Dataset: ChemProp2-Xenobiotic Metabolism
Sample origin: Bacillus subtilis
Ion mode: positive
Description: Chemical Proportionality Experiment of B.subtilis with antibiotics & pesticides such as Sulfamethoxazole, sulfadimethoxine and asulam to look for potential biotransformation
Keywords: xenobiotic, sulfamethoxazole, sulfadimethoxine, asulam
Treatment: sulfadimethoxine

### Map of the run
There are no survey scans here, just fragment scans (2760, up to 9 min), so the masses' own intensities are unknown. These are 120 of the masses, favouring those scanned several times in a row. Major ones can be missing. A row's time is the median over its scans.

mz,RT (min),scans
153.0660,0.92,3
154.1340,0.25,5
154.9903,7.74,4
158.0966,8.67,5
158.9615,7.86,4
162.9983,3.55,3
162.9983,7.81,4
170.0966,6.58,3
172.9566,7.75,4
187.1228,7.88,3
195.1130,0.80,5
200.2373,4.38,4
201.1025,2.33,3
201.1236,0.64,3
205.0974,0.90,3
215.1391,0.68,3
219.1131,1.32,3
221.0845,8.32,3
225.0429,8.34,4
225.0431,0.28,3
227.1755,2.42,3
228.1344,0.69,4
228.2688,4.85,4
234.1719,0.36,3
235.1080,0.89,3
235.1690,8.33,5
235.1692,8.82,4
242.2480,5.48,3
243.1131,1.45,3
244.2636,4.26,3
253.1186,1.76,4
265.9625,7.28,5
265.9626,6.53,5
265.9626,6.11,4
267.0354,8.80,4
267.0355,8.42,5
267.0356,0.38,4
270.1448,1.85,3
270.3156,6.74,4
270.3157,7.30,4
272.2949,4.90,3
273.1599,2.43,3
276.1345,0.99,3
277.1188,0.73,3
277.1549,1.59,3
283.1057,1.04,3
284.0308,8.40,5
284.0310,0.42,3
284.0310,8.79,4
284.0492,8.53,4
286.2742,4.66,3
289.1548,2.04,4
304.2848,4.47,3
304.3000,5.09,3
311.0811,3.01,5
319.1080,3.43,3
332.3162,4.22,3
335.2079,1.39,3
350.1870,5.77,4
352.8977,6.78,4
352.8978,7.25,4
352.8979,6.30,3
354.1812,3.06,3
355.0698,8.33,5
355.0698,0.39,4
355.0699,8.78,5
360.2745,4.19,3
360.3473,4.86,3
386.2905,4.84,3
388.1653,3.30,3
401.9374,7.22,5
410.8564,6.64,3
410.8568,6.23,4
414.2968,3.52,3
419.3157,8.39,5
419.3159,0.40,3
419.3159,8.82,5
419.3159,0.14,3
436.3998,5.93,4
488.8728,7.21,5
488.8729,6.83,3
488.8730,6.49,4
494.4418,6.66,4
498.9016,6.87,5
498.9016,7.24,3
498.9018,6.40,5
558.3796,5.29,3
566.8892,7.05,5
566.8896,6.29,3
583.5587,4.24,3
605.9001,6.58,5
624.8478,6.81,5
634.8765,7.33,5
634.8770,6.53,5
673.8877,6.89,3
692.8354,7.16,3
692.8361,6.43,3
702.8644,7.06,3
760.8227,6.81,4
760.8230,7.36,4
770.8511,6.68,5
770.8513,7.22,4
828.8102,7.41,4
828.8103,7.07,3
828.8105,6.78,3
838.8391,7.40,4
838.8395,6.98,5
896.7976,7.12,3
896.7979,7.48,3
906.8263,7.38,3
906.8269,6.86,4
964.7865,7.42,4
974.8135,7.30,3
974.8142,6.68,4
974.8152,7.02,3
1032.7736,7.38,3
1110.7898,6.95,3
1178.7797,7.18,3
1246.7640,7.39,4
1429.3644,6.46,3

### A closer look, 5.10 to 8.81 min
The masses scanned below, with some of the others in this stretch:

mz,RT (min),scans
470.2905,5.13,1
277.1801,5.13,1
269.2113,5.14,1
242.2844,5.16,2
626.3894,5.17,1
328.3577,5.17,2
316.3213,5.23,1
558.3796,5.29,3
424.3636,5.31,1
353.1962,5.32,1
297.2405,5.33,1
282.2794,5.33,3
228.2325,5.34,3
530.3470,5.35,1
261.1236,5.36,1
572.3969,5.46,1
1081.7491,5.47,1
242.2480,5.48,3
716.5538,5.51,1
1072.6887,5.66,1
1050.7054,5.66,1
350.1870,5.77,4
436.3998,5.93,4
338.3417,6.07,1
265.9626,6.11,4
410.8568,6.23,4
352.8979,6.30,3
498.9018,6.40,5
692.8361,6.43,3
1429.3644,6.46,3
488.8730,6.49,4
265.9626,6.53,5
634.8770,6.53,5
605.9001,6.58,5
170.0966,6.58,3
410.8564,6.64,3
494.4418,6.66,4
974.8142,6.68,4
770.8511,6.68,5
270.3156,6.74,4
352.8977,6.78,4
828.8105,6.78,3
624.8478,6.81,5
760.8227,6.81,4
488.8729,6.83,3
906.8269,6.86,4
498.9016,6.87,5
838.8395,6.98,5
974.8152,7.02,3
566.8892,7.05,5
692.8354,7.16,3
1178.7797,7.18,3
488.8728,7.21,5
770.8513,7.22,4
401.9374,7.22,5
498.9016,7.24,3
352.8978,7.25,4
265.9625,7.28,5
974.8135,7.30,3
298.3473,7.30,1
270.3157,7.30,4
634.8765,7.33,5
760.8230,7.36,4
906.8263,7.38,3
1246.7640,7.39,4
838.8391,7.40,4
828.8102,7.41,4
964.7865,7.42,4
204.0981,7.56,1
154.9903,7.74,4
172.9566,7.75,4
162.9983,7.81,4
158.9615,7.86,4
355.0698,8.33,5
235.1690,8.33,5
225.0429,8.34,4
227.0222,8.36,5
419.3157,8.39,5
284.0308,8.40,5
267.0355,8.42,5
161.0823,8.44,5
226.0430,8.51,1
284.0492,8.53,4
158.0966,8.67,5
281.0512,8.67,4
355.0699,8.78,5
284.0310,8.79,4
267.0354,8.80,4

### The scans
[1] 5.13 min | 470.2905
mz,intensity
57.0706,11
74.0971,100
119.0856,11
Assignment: Ranked ion formulas (unconfirmed): C28H40NO5+, score 0.79. The first would be C28H39NO5 as [M+H]+. Under C28H40NO5+: peaks explained: 119.0856 C9H11+, 74.0971 C4H12N+, 57.0706 C4H9+. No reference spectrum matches.

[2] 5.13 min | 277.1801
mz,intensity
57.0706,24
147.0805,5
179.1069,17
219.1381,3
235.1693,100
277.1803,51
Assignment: The ion is C17H25O3+. May be an in-source fragment. Estimated probability 0.99.
Annotated peaks:
- 57.0706 C4H9+
- 147.0805 C10H11O+ (C7H14O2 lost)
- 179.1069 C11H15O2+ (C6H10O lost)
- 235.1693 C15H23O2+ (C2H2O lost)
- 277.1803 C17H25O3+ (precursor)

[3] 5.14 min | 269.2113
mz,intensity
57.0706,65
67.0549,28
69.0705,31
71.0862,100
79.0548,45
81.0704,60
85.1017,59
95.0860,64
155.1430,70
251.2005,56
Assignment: The ion is C16H29O3+. Estimated probability 0.99.
Annotated peaks:
- 57.0706 C4H9+
- 67.0549 C5H7+
- 69.0705 C5H9+
- 71.0862 C5H11+ (C11H18O3 lost)
- 79.0548 C6H7+ (C10H22O3 lost)
- 81.0704 C6H9+ (C10H20O3 lost)
- 85.1017 C6H13+ (C10H16O3 lost)
- 95.0860 C7H11+ (C9H18O3 lost)
- 155.1430 C10H19O+ (C6H10O2 lost)
- 251.2005 C16H27O2+ (H2O lost)

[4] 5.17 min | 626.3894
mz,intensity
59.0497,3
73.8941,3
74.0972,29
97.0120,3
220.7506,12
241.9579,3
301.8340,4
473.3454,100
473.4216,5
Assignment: Ranked ion formulas (unconfirmed): C34H60NO5S2+, score 0.08. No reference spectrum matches.

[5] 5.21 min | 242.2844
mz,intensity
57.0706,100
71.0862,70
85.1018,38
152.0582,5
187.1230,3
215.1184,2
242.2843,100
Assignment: The ion is C16H36N+. Estimated probability 1.00. Likely class: Organonitrogen compounds.
Annotated peaks:
- 57.0706 C4H9+ (C12H27N lost)
- 71.0862 C5H11+ (C11H25N lost)
- 85.1018 C6H13+ (C10H23N lost)
- 242.2843 C16H36N+ (precursor)

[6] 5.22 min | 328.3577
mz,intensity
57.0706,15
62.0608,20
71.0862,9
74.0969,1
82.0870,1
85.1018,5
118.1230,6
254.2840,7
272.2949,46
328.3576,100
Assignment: Ion C21H46NO+, likely [M+H]+ of C21H45NO; structure open. Estimated probability 0.95. Likely class: Organonitrogen compounds.
Annotated peaks:
- 57.0706 C4H9+
- 62.0608 C2H8NO+
- 71.0862 C5H11+
- 85.1018 C6H13+
- 118.1230 C6H16NO+
- 254.2840 C17H36N+ (C4H10O lost)
- 272.2949 C17H38NO+ (C4H8 lost)
- 328.3576 C21H46NO+ (precursor)

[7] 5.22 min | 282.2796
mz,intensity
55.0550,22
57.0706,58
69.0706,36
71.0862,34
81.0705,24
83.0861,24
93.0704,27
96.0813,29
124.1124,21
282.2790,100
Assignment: The ion is C18H36NO+. Estimated probability 1.00.
Annotated peaks:
- 55.0550 C4H7+
- 57.0706 C4H9+
- 69.0706 C5H9+
- 71.0862 C5H11+
- 81.0705 C6H9+
- 83.0861 C6H11+ (C12H25NO lost)
- 93.0704 C7H9+
- 96.0813 C6H10N+ (C12H26O lost)
- 124.1124 C8H14N+ (C10H22O lost)
- 282.2790 C18H36NO+ (precursor)

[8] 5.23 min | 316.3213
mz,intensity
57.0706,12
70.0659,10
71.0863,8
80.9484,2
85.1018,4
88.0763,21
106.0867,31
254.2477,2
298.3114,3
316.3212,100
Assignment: The ion is C19H42NO2+. Estimated probability 1.00.
Annotated peaks:
- 57.0706 C4H9+
- 71.0863 C5H11+
- 85.1018 C6H13+
- 254.2477 C16H32NO+
- 298.3114 C19H40NO+ (H2O lost)
- 316.3212 C19H42NO2+ (precursor)

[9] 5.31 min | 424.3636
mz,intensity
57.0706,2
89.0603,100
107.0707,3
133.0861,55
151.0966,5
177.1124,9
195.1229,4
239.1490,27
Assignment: Likely Laureth-5, CCCCCCCCCCCCOCCOCCOCCOCCOCCO or a close isomer (C22H46O6, [M+NH4]+). Estimated probability 0.78. Likely class: Organooxygen compounds.
Candidates for C22H46O6 [M+NH4]+, with the chance of each:
- Laureth-5, CCCCCCCCCCCCOCCOCCOCCOCCOCCO: 0.49
- CCCCCCCCCCC(C)OCCOCCOCCOCCOCCO: 0.17
- CCCCCCCCCC(CC)OCCOCCOCCOCCOCCO: 0.09
- CCCCCCCC(CCCC)OCCOCCOCCOCCOCCO: 0.04
- other: 0.21
Annotated peaks:
- 151.0966 C6H15O4+
- 239.1490 C10H23O6+ (C12H27N lost)

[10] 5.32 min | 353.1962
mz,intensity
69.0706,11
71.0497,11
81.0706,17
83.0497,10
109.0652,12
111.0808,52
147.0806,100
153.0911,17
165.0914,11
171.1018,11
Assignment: Ion C19H29O6+, likely [M+H]+ of C19H28O6; structure open. Estimated probability 0.77.
Annotated peaks:
- 69.0706 C5H9+
- 71.0497 C4H7O+
- 81.0706 C6H9+
- 83.0497 C5H7O+
- 109.0652 C7H9O+
- 111.0808 C7H11O+
- 147.0806 C10H11O+
- 153.0911 C9H13O2+
- 165.0914 C10H13O2+ (C9H16O4 lost)
- 171.1018 C9H15O3+ (C10H14O3 lost)

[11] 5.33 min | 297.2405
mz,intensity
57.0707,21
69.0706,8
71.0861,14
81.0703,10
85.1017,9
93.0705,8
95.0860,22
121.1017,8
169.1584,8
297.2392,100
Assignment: Low-mass fragments fit 95.0860 C7H11+, 93.0705 C7H9+, 85.1017 C6H13+, 81.0703 C6H9+, 71.0861 C5H11+. No formula scored well. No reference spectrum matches.

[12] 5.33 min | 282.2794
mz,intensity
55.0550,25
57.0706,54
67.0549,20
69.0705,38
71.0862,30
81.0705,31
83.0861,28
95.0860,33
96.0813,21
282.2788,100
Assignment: The ion is C18H36NO+. Estimated probability 1.00.
Annotated peaks:
- 55.0550 C4H7+
- 57.0706 C4H9+
- 67.0549 C5H7+
- 69.0705 C5H9+
- 71.0862 C5H11+
- 81.0705 C6H9+
- 83.0861 C6H11+ (C12H25NO lost)
- 95.0860 C7H11+ (C11H25NO lost)
- 96.0813 C6H10N+ (C12H26O lost)
- 282.2788 C18H36NO+ (precursor)

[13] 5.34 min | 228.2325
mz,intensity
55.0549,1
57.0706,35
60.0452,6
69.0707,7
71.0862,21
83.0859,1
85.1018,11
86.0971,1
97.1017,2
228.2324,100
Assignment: Ion C14H30NO+, likely [M+H]+ of C14H29NO; structure open. Estimated probability 0.95.
Candidates for C14H29NO [M+H]+, with the chance of each:
- N-dodecylacetamide, CCCCCCCCCCCCNC(C)=O: 0.12
- Tetradecanamide, CCCCCCCCCCCCCC(N)=O: 0.03
- other: 0.85
Annotated peaks:
- 57.0706 C4H9+ (C10H21NO lost)
- 60.0452 C2H6NO+ (C12H24 lost)
- 69.0707 C5H9+ (C9H21NO lost)
- 71.0862 C5H11+ (C9H19NO lost)
- 83.0859 C6H11+ (C8H19NO lost)
- 85.1018 C6H13+ (C8H17NO lost)
- 97.1017 C7H13+ (C7H17NO lost)
- 228.2324 C14H30NO+ (precursor)

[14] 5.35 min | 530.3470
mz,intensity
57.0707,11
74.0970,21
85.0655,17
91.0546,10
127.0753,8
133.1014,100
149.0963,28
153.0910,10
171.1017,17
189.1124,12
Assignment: The ion is C31H48NO6+. Estimated probability 0.97. Likely class: Benzene and substituted derivatives.
Annotated peaks:
- 57.0707 C4H9+
- 85.0655 C5H9O+
- 91.0546 C7H7+
- 127.0753 C7H11O2+
- 133.1014 C10H13+
- 149.0963 C10H13O+
- 153.0910 C9H13O2+
- 171.1017 C9H15O3+
- 189.1124 C9H17O4+

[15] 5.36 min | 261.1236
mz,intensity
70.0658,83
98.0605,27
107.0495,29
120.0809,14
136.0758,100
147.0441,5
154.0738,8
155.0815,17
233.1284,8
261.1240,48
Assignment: Neutral formula C14H16N2O3 ([M+H]+); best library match cyclo(tyrosyl-prolyl), SMILES O=C1C(Cc2ccc(O)cc2)N=C(O)C2CCCN12.
Annotated peaks:
- 70.0658 C4H8N+ pyrrolinium (proline/pyrrolidine immonium)
- 98.0605 C5H8NO+ (C9H9NO2 lost)
- 107.0495 C7H7O+ hydroxybenzyl
- 136.0758 C8H10NO+ tyrosine immonium
- 147.0441 C9H7O2+ (C5H10N2O lost)
- 155.0815 C7H11N2O2+ from *C1N=C(O)C2CCCN2C1=O
- 233.1284 C13H17N2O2+ (CO lost)
- 261.1240 C14H17N2O3+ (precursor)

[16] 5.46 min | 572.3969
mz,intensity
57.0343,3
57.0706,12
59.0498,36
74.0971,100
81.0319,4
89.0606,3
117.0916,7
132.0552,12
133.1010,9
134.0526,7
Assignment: Low-mass fragments fit 133.1010 C10H13+, 117.0916 C6H13O2+, 74.0971 C4H12N+. No formula scored well. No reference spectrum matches.

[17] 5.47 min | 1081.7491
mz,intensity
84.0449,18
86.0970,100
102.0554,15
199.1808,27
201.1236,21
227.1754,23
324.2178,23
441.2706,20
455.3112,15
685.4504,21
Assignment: Ion C55H101N8O13+, likely [M+NH4]+ of C55H97N7O13; structure open. Estimated probability 0.94. Likely class: Peptidomimetics.
Annotated peaks:
- 84.0449 C4H6NO+
- 86.0970 C5H12N+
- 102.0554 C4H8NO2+
- 199.1808 C11H23N2O+
- 201.1236 C9H17N2O3+
- 227.1754 C12H23N2O2+
- 324.2178 C18H30NO4+

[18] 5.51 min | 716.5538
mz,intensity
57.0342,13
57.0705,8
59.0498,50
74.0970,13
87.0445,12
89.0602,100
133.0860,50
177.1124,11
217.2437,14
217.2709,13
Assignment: Ion C36H78NO12+, likely [M+NH4]+ of C36H74O12; structure open. Estimated probability 0.94. Likely class: Organooxygen compounds.
Candidates for C36H74O12 [M+NH4]+, with the chance of each:
- CCCCCCCCCCCCCCOCCOCCOCCOCCOCCOCCOCCOCCOCCOCCOCCO: 0.44
- other: 0.56
Annotated peaks:
- 57.0342 C3H5O+
- 57.0705 C4H9+
- 59.0498 C3H7O+
- 87.0445 C4H7O2+
- 89.0602 C4H9O2+
- 133.0860 C6H13O3+
- 177.1124 C8H17O4+

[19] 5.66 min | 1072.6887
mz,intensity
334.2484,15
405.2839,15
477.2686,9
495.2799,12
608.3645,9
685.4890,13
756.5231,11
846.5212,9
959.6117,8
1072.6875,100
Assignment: Tentatively CC(C)CCCCCCCCCCC1CC(O)=NC(CCC(=O)O)C(O)=NC(CC(C)C)C(O)=NC(CC(C)C)C(O)=NC(CC(C)C)C(O)=NC(CC(=O)O)C(O)=NC(CC(C)C)C(O)=NC(C(C)C)C(=O)O1 or a related isomer (C54H95N7O13, [M+Na]+). Estimated probability 0.51. Likely class: Peptidomimetics.

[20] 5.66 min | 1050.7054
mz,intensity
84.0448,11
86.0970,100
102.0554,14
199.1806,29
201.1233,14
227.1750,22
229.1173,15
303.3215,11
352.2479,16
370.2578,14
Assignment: Comes out with scan 19, and together they fit one molecule, C54H95N7O13, as [M+Na]+ there and [M+H]+ here. The ion is then C54H96N7O13+.
Annotated peaks:
- 84.0448 C4H6NO+
- 86.0970 C5H12N+
- 102.0554 C4H8NO2+
- 199.1806 C11H23N2O+
- 201.1233 C9H17N2O3+
- 227.1750 C12H23N2O2+
- 229.1173 C8H15N5O3+•
- 352.2479 C18H32N4O3+•
- 370.2578 C16H32N7O3+

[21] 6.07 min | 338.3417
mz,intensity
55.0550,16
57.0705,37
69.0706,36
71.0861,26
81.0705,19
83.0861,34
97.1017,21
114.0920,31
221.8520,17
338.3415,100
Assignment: The ion is C22H44NO+. Estimated probability 1.00. Likely class: Carboximidic acids and derivatives.
Annotated peaks:
- 55.0550 C4H7+
- 57.0705 C4H9+
- 69.0706 C5H9+
- 71.0861 C5H11+
- 81.0705 C6H9+
- 83.0861 C6H11+
- 97.1017 C7H13+
- 114.0920 C6H12NO+
- 338.3415 C22H44NO+ (precursor)

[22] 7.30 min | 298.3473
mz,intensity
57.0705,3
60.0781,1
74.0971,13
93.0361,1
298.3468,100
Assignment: The ion is C20H44N+. Estimated probability 1.00. Likely class: Organonitrogen compounds.
Annotated peaks:
- 57.0705 C4H9+
- 74.0971 C4H12N+
- 298.3468 C20H44N+ (precursor)

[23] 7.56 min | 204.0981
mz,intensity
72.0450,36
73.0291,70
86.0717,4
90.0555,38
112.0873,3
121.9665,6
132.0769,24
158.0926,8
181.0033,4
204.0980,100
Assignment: Tentative composition C7H14N3O4+. Estimated probability 0.82.
Annotated peaks:
- 72.0450 C3H6NO+ (C4H8N2O3 lost)
- 73.0291 C3H5O2+ (C4H9N3O2 lost)
- 86.0717 C3H8N3+ (C4H6O4 lost)
- 90.0555 C3H8NO2+ (C4H6N2O2 lost)
- 112.0873 C5H10N3+ (C2H4O4 lost)
- 132.0769 C4H10N3O2+ (C3H4O2 lost)
- 158.0926 C6H12N3O2+ (CH2O2 lost)
- 204.0980 C7H14N3O4+ (precursor)

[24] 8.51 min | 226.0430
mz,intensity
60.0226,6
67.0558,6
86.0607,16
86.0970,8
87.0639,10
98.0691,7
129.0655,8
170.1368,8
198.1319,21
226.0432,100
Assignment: No formula scored well. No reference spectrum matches.

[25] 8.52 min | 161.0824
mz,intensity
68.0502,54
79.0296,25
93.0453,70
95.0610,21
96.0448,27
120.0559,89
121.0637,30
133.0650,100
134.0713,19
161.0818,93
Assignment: The ion is C8H9N4+. Estimated probability 1.00.
Annotated peaks:
- 68.0502 C4H6N+ (C4H3N3 lost)
- 79.0296 C4H3N2+ (C4H6N2 lost)
- 93.0453 C5H5N2+ (C3H4N2 lost)
- 95.0610 C5H7N2+ (C3H2N2 lost)
- 120.0559 C6H6N3+ (C2H3N lost)
- 121.0637 C6H7N3+•
- 161.0818 C8H9N4+ (precursor)

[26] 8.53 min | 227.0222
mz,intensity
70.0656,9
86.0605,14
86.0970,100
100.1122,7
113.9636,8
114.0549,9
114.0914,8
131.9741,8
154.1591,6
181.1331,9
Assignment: Reads as inorganic or metal-containing ion. This scan alone may not settle the call. Estimated probability 0.78.

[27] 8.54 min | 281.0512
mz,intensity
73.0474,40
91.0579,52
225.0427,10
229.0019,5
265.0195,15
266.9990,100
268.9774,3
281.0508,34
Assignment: Reads as siloxane background ion. Estimated probability 0.95.

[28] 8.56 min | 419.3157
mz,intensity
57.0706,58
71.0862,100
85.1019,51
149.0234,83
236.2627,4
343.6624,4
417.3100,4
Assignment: Ion C26H43O4+, likely [M+H]+ of C26H42O4; structure open. Estimated probability 0.98.
Annotated peaks:
- 57.0706 C4H9+
- 71.0862 C5H11+
- 85.1019 C6H13+
- 149.0234 C8H5O3+

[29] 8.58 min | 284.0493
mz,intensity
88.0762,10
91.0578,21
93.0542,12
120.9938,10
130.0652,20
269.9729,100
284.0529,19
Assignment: Low-mass fragments fit 130.0652 C9H8N+. Possible markers: 130.0652 (indole methylene). No formula scored well. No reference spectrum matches.

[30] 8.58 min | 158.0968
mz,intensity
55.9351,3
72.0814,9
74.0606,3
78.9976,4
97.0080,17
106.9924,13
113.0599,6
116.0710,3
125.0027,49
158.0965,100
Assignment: No formula scored well. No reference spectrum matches.

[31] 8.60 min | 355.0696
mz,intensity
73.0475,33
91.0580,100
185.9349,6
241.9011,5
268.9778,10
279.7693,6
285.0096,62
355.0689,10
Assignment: Reads as siloxane background ion. Estimated probability 0.95.

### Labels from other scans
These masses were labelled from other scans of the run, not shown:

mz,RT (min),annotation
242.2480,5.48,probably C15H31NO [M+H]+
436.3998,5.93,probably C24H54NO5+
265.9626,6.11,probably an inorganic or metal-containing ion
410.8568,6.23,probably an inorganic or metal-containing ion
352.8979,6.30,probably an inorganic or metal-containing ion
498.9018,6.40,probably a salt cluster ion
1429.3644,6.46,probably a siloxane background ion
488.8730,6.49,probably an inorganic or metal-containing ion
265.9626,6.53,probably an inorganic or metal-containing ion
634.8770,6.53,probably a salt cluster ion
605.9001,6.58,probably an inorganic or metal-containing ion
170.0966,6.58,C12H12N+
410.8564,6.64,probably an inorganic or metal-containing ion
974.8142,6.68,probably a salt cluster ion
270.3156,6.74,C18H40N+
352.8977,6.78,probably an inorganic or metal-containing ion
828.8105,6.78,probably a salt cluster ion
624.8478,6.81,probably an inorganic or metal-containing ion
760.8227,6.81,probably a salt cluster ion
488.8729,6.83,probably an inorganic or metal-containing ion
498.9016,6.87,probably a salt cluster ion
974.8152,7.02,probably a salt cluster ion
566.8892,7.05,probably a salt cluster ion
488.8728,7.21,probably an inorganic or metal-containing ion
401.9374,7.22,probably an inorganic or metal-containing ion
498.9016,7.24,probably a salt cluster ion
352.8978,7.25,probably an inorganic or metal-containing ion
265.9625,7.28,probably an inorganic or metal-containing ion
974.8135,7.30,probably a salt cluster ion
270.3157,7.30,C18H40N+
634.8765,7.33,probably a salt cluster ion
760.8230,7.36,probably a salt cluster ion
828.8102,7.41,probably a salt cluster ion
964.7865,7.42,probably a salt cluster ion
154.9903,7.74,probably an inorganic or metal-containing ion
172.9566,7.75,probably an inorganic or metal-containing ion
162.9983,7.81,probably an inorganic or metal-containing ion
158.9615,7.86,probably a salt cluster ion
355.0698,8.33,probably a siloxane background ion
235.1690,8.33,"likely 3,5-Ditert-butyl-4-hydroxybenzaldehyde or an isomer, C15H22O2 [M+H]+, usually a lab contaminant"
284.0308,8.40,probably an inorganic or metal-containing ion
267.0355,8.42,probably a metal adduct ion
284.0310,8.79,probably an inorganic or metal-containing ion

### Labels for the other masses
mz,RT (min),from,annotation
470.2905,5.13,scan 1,unlabelled
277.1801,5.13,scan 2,C17H25O3+
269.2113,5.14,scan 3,C16H29O3+
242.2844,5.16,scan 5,C16H36N+
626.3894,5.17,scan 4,unlabelled
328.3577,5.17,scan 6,probably C21H45NO [M+H]+
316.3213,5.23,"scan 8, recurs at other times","C19H42NO2+ (perhaps background, or a peak's tail)"
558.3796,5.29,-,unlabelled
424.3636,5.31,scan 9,"likely Laureth-5 or an isomer, C22H46O6 [M+NH4]+, usually a lab contaminant"
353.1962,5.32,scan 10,probably C19H28O6 [M+H]+
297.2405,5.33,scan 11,unlabelled
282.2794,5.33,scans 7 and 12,C18H36NO+
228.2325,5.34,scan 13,probably C14H29NO [M+H]+
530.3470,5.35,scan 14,C31H48NO6+
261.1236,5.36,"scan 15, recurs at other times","putatively cyclo(tyrosyl-prolyl), C14H16N2O3 [M+H]+ (perhaps background, or a peak's tail)"
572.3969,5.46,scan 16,unlabelled
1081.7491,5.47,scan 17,probably C55H97N7O13 [M+NH4]+
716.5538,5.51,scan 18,probably C36H74O12 [M+NH4]+
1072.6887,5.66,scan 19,"tentatively CC(C)CCCCCCCCCCC1CC(O)=NC(CCC(=O)O)C(O)=NC(CC(C)C)C(O)=NC(CC(C)C)C(O)=NC(CC(C)C)C(O)=NC(CC(=O)O)C(O)=NC(CC(C)C)C(O)=NC(C(C)C)C(=O)O1 or an isomer, C54H95N7O13 [M+Na]+"
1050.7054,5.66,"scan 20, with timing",probably [M+H]+ of the molecule that gives 1072.6887 (C54H95N7O13)
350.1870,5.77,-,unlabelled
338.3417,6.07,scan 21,C22H44NO+
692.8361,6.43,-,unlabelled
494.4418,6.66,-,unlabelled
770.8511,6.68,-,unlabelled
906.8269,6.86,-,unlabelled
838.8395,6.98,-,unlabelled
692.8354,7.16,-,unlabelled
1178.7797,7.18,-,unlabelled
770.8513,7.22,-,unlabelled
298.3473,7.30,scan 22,C20H44N+
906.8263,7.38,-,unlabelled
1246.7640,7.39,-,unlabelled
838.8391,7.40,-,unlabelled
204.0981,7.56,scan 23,tentatively C7H14N3O4+
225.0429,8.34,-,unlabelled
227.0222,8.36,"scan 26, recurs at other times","probably an inorganic or metal-containing ion (perhaps background, or a peak's tail)"
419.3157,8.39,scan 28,probably C26H42O4 [M+H]+
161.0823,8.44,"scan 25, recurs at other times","C8H9N4+ (perhaps background, or a peak's tail)"
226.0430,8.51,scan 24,unlabelled
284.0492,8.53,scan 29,unlabelled
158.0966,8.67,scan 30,unlabelled
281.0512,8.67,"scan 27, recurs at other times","probably a siloxane background ion (perhaps background, or a peak's tail)"
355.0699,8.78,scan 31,probably a siloxane background ion
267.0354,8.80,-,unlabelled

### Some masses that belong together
- At 5.66 min, 2 masses probably come from one molecule, tentatively CC(C)CCCCCCCCCCC1CC(O)=NC(CCC(=O)O)C(O)=NC(CC(C)C)C(O)=NC(CC(C)C)C(O)=NC(CC(C)C)C(O)=NC(CC(=O)O)C(O)=NC(CC(C)C)C(O)=NC(C(C)C)C(=O)O1 or an isomer (C54H95N7O13): 1072.6887 [M+Na]+ and 1050.7054 [M+H]+.